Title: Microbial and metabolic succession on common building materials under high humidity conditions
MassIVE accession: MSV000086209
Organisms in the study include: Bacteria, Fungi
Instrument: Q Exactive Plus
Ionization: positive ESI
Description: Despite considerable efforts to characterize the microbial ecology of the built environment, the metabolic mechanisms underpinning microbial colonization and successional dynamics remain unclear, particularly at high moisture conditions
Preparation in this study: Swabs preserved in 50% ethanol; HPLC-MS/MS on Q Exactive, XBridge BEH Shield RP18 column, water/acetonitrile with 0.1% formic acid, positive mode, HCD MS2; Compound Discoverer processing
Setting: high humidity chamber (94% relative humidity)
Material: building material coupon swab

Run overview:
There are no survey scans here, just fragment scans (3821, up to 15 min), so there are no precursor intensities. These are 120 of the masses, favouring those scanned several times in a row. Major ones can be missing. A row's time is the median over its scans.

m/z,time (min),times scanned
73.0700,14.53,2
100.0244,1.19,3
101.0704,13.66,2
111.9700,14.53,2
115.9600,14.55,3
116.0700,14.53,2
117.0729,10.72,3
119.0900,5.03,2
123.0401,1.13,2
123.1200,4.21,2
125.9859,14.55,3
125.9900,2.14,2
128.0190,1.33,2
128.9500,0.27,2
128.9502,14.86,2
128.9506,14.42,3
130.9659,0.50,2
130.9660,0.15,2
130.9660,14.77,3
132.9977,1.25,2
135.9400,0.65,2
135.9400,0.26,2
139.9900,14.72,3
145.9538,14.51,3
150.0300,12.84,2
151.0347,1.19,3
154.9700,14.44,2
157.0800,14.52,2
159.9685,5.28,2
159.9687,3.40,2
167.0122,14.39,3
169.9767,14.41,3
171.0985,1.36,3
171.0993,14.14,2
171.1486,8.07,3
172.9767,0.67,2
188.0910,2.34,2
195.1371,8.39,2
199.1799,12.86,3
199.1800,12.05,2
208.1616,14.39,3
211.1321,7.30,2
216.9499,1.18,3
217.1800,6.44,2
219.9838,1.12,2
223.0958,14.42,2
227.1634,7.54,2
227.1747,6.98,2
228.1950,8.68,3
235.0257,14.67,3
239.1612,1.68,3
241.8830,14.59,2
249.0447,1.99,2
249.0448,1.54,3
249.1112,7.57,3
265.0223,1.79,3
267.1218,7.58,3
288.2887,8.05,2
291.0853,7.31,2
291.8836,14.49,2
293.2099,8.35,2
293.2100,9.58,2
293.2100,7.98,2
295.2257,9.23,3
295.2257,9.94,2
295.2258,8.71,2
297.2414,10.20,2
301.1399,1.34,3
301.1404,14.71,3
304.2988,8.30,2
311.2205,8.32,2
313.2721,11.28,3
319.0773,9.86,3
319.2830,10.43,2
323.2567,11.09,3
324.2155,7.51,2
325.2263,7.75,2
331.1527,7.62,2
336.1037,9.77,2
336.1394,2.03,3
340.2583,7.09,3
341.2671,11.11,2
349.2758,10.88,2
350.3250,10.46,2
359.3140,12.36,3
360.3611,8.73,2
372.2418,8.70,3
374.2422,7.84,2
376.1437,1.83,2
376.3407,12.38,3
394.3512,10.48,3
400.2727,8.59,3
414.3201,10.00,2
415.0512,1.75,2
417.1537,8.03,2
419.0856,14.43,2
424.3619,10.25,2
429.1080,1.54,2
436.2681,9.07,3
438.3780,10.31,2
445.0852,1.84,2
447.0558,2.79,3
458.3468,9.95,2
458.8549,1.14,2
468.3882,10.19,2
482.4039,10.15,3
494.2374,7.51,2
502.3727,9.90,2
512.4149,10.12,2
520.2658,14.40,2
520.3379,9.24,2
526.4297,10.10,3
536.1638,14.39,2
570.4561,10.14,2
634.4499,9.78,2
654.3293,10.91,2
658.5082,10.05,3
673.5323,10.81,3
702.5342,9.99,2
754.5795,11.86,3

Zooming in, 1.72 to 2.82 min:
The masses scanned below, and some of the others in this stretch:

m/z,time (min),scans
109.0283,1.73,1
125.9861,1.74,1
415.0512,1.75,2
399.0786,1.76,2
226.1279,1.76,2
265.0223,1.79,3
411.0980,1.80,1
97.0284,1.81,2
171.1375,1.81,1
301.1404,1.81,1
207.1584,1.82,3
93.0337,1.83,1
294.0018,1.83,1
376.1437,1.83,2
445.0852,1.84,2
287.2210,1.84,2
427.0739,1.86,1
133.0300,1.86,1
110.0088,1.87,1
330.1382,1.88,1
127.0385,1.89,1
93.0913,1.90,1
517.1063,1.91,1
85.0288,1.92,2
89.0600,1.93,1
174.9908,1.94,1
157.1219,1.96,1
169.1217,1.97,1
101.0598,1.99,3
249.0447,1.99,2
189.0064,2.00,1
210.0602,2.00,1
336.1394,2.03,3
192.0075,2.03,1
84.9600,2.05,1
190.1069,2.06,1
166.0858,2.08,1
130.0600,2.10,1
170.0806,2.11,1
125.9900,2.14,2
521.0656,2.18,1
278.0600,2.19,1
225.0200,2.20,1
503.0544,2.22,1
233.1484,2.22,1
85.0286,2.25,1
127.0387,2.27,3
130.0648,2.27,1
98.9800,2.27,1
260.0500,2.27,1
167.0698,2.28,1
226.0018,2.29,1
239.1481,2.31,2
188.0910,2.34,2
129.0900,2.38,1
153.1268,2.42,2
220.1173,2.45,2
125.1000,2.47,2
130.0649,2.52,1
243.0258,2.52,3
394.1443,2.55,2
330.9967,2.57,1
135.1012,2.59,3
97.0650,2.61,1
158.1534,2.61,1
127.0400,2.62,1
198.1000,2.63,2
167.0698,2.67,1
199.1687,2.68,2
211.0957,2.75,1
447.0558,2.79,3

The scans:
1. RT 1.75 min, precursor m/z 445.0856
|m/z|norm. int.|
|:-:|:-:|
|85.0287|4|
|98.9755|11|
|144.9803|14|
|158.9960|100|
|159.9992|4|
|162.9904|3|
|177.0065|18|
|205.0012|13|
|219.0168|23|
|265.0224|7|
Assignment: Not annotated.

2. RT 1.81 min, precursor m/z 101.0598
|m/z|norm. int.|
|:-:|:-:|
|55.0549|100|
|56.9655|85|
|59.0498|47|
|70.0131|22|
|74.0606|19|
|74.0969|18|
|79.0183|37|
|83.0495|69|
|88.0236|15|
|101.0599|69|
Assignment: Likely formula C5H8O2 ([M+H]+, ion C5H9O2+). This scan alone may not settle the call. Confidence 0.89.
Assigned peaks:
  55.0549: C4H7+
  59.0498: C3H7O+
  83.0495: C5H7O+
  101.0599: precursor
Possible structures for C5H8O2 [M+H]+ (probability):
  Acetylacetone, CC(=O)CC(C)=O 31%
  Gamma-Valerolactone, CC1CCC(=O)O1 4%
  3,3-Dimethylacrylic acid, CC(C)=CC(=O)O 3%
  Glutaraldehyde, O=CCCCC=O 3%
  Tiglic acid, CC=C(C)C(=O)O 3%
  something else 56%

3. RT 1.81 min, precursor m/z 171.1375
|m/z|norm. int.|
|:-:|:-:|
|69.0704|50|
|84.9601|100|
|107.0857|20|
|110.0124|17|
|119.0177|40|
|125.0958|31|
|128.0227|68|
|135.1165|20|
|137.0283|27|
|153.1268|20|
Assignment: Likely formula C10H18O2 ([M+H]+, ion C10H19O2+).

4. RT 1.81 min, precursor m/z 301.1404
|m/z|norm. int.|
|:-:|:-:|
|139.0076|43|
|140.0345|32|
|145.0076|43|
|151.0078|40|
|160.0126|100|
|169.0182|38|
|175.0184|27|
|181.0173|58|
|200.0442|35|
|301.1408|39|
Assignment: Composition C16H22NaO4+; not identified further. This ion alone may not settle the call. Some main peaks are unassigned, so the spectrum may be mixed.

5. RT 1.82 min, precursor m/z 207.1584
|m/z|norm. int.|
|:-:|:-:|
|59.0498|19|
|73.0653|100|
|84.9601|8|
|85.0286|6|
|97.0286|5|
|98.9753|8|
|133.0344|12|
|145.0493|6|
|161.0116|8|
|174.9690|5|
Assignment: Likely formula C10H22O4 ([M+H]+, ion C10H23O4+). Confidence 0.92. Likely class: Organooxygen compounds.
Assigned peaks:
  59.0498: C3H7O+
  73.0653: C4H9O+
  85.0286: C4H5O2+
Possible structures for C10H22O4 [M+H]+ (probability):
  COCC(C)OCC(C)OCC(C)O 44%
  2-[2-(2-methoxypropoxy)propoxy]propan-1-ol, COC(C)COC(C)COC(C)CO 4%
  something else 52%

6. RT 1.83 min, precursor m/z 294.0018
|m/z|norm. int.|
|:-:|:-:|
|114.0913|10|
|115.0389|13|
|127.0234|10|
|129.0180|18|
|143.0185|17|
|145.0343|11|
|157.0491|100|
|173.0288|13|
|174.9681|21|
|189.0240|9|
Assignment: By mass alone: 115.0389 C5H7O3+.

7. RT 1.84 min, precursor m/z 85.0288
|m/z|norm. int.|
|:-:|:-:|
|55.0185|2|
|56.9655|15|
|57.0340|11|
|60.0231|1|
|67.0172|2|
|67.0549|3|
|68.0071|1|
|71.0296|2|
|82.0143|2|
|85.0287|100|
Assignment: Mass differences fit CO to 57.0340, CH2O to 55.0185. By mass alone: 57.0340 C3H5O+, 55.0185 C3H3O+.

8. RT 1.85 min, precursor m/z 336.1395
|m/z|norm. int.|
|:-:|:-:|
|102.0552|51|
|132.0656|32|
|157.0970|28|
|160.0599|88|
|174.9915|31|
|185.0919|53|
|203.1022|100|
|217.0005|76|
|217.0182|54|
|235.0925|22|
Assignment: Composition C12H22N3O8+; not identified further. Confidence 1.00. Likely class: Carboxylic acids and derivatives.
Assigned peaks:
  102.0552: C4H8NO2+
  132.0656: C5H10NO3+
  157.0970: C7H13N2O2+
  160.0599: C6H10NO4+
  185.0919: C8H13N2O3+
  203.1022: C8H15N2O4+
  235.0925: C8H15N2O6+

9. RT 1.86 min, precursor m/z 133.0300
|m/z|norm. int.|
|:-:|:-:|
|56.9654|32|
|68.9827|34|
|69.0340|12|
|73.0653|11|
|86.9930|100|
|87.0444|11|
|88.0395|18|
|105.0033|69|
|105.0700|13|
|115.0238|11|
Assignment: By mass alone: 69.0340 C4H5O+.

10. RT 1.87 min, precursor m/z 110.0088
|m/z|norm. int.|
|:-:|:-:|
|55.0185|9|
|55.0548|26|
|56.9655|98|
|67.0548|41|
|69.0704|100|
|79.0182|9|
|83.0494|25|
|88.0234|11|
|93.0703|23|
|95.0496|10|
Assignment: Unassigned.

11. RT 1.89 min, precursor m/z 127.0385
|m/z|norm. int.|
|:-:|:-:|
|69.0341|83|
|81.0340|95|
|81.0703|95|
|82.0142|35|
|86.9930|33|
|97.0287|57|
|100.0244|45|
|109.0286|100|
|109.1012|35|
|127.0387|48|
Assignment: Composition C6H7O3+; not identified further. Possibly formed in the source. Confidence 0.99.
Assigned peaks:
  69.0341: C4H5O+
  81.0340: C5H5O+
  97.0287: C5H5O2+
  109.0286: C6H5O2+
  127.0387: precursor

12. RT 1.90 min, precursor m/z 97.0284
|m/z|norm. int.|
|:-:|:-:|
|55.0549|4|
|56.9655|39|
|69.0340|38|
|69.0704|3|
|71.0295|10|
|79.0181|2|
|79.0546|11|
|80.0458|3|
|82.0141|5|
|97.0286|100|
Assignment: Tentative composition C5H5O2+.

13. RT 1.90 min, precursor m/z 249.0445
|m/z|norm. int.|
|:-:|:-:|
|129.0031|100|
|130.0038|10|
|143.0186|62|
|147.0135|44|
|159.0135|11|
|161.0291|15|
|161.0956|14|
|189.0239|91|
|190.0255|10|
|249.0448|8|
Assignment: Mass differences fit C2H4O2 to 189.0239.

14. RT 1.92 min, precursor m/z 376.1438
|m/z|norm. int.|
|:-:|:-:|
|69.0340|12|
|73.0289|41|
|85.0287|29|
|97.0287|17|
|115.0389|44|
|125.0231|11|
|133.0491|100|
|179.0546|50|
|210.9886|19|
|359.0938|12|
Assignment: Likely Lactobionic acid, O=C(O)C(O)C(O)C(OC1OC(CO)C(O)C(O)C1O)C(O)CO or a close isomer (C12H22O12, [M+NH4]+). Confidence 0.88. Likely class: Fatty Acyls.
Assigned peaks:
  69.0340: C4H5O+
  73.0289: C3H5O2+
  85.0287: C4H5O2+
  97.0287: C5H5O2+
  115.0389: C5H7O3+
  125.0231: C6H5O3+
  133.0491: C5H9O4+
  179.0546: C6H11O6+

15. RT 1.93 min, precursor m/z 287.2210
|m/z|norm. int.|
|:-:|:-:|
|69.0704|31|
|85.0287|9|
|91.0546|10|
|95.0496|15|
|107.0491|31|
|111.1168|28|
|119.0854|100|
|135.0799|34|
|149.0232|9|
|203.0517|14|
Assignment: Likely 2,2,4-Trimethyl-1,3-pentadienol diisobutyrate, CC(C)C(=O)OCC(C)(C)C(OC(=O)C(C)C)C(C)C (C16H30O4, [M+H]+). Confidence 0.79.
Assigned peaks:
  69.0704: C5H9+
  85.0287: C4H5O2+
  91.0546: C7H7+
  95.0496: C6H7O+
  107.0491: C7H7O+
  111.1168: C8H15+
  119.0854: C9H11+
  135.0799: C9H11O+
Possible structures for C16H30O4 [M+H]+ (probability):
  2,2,4-Trimethyl-1,3-pentadienol diisobutyrate, CC(C)C(=O)OCC(C)(C)C(OC(=O)C(C)C)C(C)C 79%
  something else 21%

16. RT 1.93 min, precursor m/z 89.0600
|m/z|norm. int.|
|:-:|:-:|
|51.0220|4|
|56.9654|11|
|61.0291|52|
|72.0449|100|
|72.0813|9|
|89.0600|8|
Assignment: Mass differences fit C2H4 to 61.0291. By mass alone: 61.0291 C2H5O2+.

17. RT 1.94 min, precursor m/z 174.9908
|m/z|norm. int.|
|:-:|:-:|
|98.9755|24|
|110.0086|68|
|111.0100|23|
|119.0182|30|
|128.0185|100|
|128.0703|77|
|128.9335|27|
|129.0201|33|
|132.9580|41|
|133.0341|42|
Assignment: Unassigned.

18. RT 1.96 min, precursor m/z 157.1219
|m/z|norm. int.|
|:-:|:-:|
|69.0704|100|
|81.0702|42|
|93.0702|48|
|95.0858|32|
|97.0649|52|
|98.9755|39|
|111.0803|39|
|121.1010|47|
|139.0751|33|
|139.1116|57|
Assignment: Likely formula C9H16O2 ([M+H]+, ion C9H17O2+). Confidence 0.95.
Assigned peaks:
  69.0704: C5H9+
  81.0702: C6H9+
  93.0702: C7H9+
  95.0858: C7H11+
  97.0649: C6H9O+
  111.0803: C7H11O+
  121.1010: C9H13+
  139.1116: C9H15O+
Possible structures for C9H16O2 [M+H]+ (probability):
  Delta-nonalactone, CCCCC1CCCC(=O)O1 11%
  Hept-trans-2-en-1-yl acetate, CCCCC=CCOC(C)=O 7%
  Allyl hexanoate, C=CCOC(=O)CCCCC 7%
  hex-2-en-1-yl propanoate, CCCC=CCOC(=O)CC 4%
  something else 71%

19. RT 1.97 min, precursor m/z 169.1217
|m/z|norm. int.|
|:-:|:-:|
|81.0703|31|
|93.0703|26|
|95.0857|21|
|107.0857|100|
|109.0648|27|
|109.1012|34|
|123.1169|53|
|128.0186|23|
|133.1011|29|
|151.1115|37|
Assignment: Likely formula C10H16O2 ([M+H]+, ion C10H17O2+). Confidence 0.94.
Assigned peaks:
  81.0703: C6H9+
  93.0703: C7H9+
  95.0857: C7H11+
  107.0857: C8H11+
  109.0648: C7H9O+
  109.1012: C8H13+
  123.1169: C9H15+
  133.1011: C10H13+
  151.1115: C10H15O+

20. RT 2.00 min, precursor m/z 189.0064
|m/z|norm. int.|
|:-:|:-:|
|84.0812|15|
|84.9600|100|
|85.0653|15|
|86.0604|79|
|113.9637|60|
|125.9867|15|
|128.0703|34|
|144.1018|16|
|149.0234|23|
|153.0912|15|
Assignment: No annotation.

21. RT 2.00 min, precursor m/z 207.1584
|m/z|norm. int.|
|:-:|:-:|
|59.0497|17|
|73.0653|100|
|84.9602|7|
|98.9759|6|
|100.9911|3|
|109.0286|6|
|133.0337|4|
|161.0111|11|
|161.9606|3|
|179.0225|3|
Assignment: Likely formula C10H22O4 ([M+H]+, ion C10H23O4+). Confidence 0.91. Likely class: Organooxygen compounds. This scan alone may not settle the call.
Assigned peaks:
  59.0497: C3H7O+
  73.0653: C4H9O+
Possible structures for C10H22O4 [M+H]+ (probability):
  COCC(C)OCC(C)OCC(C)O 31%
  2-[2-(2-methoxypropoxy)propoxy]propan-1-ol, COC(C)COC(C)COC(C)CO 4%
  1-[2-(2-methoxypropoxy)propoxy]propan-2-ol, COC(C)COC(C)COCC(C)O 3%
  something else 62%

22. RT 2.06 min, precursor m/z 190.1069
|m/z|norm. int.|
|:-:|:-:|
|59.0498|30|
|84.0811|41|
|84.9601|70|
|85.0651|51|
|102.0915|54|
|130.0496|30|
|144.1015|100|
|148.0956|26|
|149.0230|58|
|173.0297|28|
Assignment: Composition C8H16NO4+; not identified further. Confidence 1.00. Likely class: Carboxylic acids and derivatives.
Assigned peaks:
  59.0498: C3H7O+
  84.0811: C5H10N+
  85.0651: C5H9O+
  102.0915: C5H12NO+
  130.0496: C5H8NO3+
  144.1015: C7H14NO2+

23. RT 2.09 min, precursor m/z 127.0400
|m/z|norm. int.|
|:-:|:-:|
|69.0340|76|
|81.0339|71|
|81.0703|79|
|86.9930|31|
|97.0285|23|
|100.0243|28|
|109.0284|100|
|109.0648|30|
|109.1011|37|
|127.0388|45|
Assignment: Composition C6H7O3+; not identified further. Confidence 0.92.
Assigned peaks:
  69.0340: C4H5O+
  81.0339: C5H5O+
  97.0285: C5H5O2+
  109.0284: C6H5O2+
  127.0388: precursor

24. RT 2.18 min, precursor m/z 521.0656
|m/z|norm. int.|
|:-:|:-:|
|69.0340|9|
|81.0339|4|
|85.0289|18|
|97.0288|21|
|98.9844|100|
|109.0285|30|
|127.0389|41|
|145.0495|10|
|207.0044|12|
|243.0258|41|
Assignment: Composition C12H27O18P2+; not identified further. Confidence 0.99. Likely class: Organooxygen compounds.
Assigned peaks:
  69.0340: C4H5O+
  85.0289: C4H5O2+
  97.0288: C5H5O2+
  98.9844: H4O4P+
  109.0285: C6H5O2+
  127.0389: C6H7O3+
  145.0495: C6H9O4+
  207.0044: C6H8O6P+
  243.0258: C6H12O8P+

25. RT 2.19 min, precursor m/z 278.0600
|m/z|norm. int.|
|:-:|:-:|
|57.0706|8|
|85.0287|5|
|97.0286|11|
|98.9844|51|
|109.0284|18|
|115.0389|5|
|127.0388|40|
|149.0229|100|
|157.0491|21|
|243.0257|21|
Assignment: Formula candidates: C10H17NO4PS+ 0.24. By mass alone: 109.0284 C6H5O2+, 97.0286 C5H5O2+, 57.0706 C4H9+.

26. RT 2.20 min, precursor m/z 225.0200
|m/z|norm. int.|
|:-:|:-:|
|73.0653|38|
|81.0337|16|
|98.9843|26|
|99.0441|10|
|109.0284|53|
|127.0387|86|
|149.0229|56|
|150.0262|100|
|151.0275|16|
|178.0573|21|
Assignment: By mass alone: 109.0284 C6H5O2+, 99.0441 C5H7O2+, 81.0337 C5H5O+, 73.0653 C4H9O+.

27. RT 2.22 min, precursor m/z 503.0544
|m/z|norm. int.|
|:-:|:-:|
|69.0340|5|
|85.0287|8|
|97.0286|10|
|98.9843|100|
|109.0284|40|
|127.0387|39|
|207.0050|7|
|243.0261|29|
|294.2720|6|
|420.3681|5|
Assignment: Likely formula C12H24O17P2 ([M+H]+, ion C12H25O17P2+). Confidence 0.95.
Assigned peaks:
  69.0340: C4H5O+
  85.0287: C4H5O2+
  97.0286: C5H5O2+
  98.9843: H4O4P+
  109.0284: C6H5O2+
  127.0387: C6H7O3+
  207.0050: C6H8O6P+
  243.0261: C6H12O8P+
Possible structures for C12H24O17P2 [M+H]+ (probability):
  O=P(O)(O)OCC1OC(OC2C(COP(=O)(O)O)OC(O)C(O)C2O)C(O)C(O)C1O 18%
  O=P(O)(O)OCC1OC(OC2OC(COP(=O)(O)O)C(O)C(O)C2O)C(O)C(O)C1O 10%
  O=P(O)(O)OCC1OC(OP(=O)(O)OCC2OC(O)C(O)C(O)C2O)C(O)C(O)C1O 9%
  O=C(COP(=O)(O)OCC(=O)C(O)C(O)C(O)COP(=O)(O)O)C(O)C(O)C(O)CO 9%
  O=P(O)(O)OC1C(O)C(O)C(O)C(O)C1OC1C(O)C(O)C(O)C(O)C1OP(=O)(O)O 5%
  something else 49%

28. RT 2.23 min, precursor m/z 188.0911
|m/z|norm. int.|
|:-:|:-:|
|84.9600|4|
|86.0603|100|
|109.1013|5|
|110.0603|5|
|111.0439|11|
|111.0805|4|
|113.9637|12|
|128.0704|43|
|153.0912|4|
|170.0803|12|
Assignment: Composition C8H14NO4+; not identified further. Confidence 1.00.
Assigned peaks:
  86.0603: C4H8NO+
  110.0603: C6H8NO+
  111.0439: C6H7O2+
  128.0704: C6H10NO2+
  170.0803: C8H12NO3+

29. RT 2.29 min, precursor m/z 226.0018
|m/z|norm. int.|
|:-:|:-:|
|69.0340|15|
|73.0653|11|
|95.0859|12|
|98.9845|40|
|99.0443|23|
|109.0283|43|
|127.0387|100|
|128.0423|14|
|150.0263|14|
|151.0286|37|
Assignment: Tentative composition C10H6NNaO2P+.

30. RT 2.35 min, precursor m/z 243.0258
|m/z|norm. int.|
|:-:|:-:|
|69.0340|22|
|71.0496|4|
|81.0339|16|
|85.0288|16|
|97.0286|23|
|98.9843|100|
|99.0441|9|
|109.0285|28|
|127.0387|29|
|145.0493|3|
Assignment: Composition C6H12O8P+; not identified further. Confidence 1.00.
Assigned peaks:
  69.0340: C4H5O+
  81.0339: C5H5O+
  85.0288: C4H5O2+
  97.0286: C5H5O2+
  98.9843: H4O4P+
  99.0441: C5H7O2+
  109.0285: C6H5O2+
  127.0387: C6H7O3+

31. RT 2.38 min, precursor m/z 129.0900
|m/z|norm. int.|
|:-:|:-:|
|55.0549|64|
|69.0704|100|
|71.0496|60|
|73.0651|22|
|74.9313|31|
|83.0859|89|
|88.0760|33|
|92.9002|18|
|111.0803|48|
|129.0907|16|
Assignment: Likely formula C7H12O2 ([M+H]+, ion C7H13O2+). Confidence 0.91.
Assigned peaks:
  55.0549: C4H7+
  69.0704: C5H9+
  71.0496: C4H7O+
  73.0651: C4H9O+
  83.0859: C6H11+
  111.0803: C7H11O+
  129.0907: precursor

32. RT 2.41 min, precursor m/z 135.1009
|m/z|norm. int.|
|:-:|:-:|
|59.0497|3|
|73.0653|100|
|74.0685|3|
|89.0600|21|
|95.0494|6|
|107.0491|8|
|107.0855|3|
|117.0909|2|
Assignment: Composition C6H15O3+; not identified further. Confidence 1.00.
Assigned peaks:
  73.0653: C4H9O+
  89.0600: C4H9O2+

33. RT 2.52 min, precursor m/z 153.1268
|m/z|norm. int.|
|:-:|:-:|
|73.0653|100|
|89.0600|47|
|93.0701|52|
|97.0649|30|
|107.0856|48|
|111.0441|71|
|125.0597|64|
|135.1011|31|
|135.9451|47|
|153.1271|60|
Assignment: Tentative composition C10H17O+. Confidence 0.90.
Assigned peaks:
  73.0653: C4H9O+
  93.0701: C7H9+
  97.0649: C6H9O+
  107.0856: C8H11+
  153.1271: precursor
Possible structures for C10H16O [M+H]+ (probability):
  Pinocarveol, C=C1C(O)CC2CC1C2(C)C 4%
  Pulegone, CC(C)=C1CCC(C)CC1=O 4%
  Myrtenol, CC1(C)C2CC=C(CO)C1C2 3%
  Fenchone, CC12CCC(C1)C(C)(C)C2=O 3%
  something else 86%

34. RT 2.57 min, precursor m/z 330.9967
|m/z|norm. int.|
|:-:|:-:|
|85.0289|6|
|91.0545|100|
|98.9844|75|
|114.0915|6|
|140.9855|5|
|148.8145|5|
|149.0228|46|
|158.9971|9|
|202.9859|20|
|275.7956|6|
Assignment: Tentative composition C14H9ClNaO6+. Confidence 0.72.
Assigned peaks:
  85.0289: C4H5O2+
  91.0545: C7H7+
  149.0228: C8H5O3+

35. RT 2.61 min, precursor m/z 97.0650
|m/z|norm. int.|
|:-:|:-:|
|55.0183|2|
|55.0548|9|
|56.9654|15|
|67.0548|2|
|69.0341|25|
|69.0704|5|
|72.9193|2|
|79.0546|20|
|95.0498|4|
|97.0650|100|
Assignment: Composition C6H9O+; not identified further. Confidence 1.00.
Assigned peaks:
  55.0183: C3H3O+
  55.0548: C4H7+
  67.0548: C5H7+
  69.0341: C4H5O+
  69.0704: C5H9+
  79.0546: C6H7+
  97.0650: precursor

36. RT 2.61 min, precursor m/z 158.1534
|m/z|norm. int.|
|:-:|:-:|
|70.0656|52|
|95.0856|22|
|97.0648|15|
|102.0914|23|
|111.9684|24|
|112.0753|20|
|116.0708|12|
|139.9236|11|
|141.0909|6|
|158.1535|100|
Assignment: Composition C9H20NO+; not identified further. Confidence 0.94.
Assigned peaks:
  70.0656: C4H8N+
  95.0856: C7H11+
  102.0914: C5H12NO+
  158.1535: precursor

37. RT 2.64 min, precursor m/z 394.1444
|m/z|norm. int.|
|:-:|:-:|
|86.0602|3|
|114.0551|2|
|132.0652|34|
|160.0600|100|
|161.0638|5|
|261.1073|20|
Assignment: Putatively Pentetic acid (C14H23N3O10, [M+H]+): O=C(O)CN(CCN(CC(=O)O)CC(=O)O)CCN(CC(=O)O)CC(=O)O.
Assigned peaks:
  86.0602: C4H8NO+
  114.0551: C5H8NO2+
  132.0652: C5H10NO3+
  160.0600: C6H10NO4+ (*CCN(CC(=O)O)CC(=O)O)
  261.1073: C10H17N2O6+ (*CCN(CCN(CC(=O)O)CC(=O)O)CC(=O)O)

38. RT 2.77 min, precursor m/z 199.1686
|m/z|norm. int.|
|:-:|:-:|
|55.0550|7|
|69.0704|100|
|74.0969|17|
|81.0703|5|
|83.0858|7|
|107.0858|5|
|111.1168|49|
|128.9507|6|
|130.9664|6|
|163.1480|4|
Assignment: Composition C12H23O2+; not identified further. Confidence 1.00.
Assigned peaks:
  55.0550: C4H7+
  69.0704: C5H9+
  81.0703: C6H9+
  83.0858: C6H11+
  107.0858: C8H11+
  111.1168: C8H15+
  163.1480: C12H19+

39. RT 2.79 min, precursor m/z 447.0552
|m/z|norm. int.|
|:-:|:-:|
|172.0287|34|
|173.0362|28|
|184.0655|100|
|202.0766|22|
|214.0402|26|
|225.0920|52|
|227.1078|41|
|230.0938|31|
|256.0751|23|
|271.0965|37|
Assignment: Not annotated.

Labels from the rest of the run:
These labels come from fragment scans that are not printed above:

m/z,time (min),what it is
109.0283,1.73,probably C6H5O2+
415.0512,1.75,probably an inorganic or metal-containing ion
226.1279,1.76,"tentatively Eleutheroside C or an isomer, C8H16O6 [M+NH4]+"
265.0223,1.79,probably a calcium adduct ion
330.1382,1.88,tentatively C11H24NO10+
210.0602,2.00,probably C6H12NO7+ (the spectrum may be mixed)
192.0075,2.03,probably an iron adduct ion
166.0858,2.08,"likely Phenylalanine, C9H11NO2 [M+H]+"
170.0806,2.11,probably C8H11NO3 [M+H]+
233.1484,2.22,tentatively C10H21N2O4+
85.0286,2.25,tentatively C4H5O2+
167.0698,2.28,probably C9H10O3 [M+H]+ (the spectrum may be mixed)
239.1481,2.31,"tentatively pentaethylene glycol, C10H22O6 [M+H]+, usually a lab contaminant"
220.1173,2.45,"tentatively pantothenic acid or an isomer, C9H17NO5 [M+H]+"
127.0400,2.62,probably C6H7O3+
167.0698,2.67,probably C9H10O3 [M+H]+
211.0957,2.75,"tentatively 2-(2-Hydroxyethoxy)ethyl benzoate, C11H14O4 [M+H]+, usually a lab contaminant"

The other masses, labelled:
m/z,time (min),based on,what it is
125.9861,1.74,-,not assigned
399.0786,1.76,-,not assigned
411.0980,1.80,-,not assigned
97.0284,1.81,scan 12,tentatively C5H5O2+
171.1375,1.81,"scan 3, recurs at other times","probably C10H18O2 [M+H]+ (perhaps background, or a peak's tail)"
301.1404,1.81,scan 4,probably C16H22NaO4+ (the spectrum may be mixed)
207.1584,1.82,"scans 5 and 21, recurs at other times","probably C10H22O4 [M+H]+ (perhaps background, or a peak's tail)"
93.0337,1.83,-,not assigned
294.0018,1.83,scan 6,not assigned
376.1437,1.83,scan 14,"likely Lactobionic acid or an isomer, C12H22O12 [M+NH4]+"
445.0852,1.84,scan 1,not assigned
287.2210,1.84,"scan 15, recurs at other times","likely 2,2,4-Trimethyl-1,3-pentadienol diisobutyrate, C16H30O4 [M+H]+, usually a lab contaminant (perhaps background, or a peak's tail)"
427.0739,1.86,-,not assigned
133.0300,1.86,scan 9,not assigned
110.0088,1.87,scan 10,not assigned
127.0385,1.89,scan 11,C6H7O3+
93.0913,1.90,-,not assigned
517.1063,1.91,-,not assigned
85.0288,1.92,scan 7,not assigned
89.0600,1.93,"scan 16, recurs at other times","not assigned (perhaps background, or a peak's tail)"
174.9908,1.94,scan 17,not assigned
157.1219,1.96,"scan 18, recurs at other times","probably C9H16O2 [M+H]+ (perhaps background, or a peak's tail)"
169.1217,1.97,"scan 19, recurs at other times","probably C10H16O2 [M+H]+ (perhaps background, or a peak's tail)"
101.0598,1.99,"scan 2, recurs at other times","probably C5H8O2 [M+H]+ (perhaps background, or a peak's tail)"
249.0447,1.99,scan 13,not assigned
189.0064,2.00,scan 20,not assigned
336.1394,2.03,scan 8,C12H22N3O8+
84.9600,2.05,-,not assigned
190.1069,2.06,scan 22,C8H16NO4+
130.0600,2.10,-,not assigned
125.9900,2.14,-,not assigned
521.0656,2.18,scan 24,C12H27O18P2+
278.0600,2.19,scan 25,not assigned
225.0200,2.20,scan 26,not assigned
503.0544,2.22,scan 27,probably C12H24O17P2 [M+H]+
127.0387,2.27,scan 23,C6H7O3+
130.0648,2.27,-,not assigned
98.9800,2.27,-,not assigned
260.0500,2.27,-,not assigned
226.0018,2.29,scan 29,tentatively C10H6NNaO2P+
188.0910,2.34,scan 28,C8H14NO4+
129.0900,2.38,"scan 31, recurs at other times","probably C7H12O2 [M+H]+ (perhaps background, or a peak's tail)"
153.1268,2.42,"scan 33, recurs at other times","tentatively C10H17O+ (perhaps background, or a peak's tail)"
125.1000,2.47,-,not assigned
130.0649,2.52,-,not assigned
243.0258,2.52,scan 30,C6H12O8P+
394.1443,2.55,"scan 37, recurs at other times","putatively Pentetic acid, C14H23N3O10 [M+H]+, usually a lab contaminant (perhaps background, or a peak's tail)"
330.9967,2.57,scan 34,tentatively C14H9ClNaO6+
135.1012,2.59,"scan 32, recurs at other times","C6H15O3+ (perhaps background, or a peak's tail)"
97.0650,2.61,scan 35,C6H9O+
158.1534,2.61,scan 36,C9H20NO+
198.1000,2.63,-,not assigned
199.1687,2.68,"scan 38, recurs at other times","C12H23O2+ (perhaps background, or a peak's tail)"
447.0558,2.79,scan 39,not assigned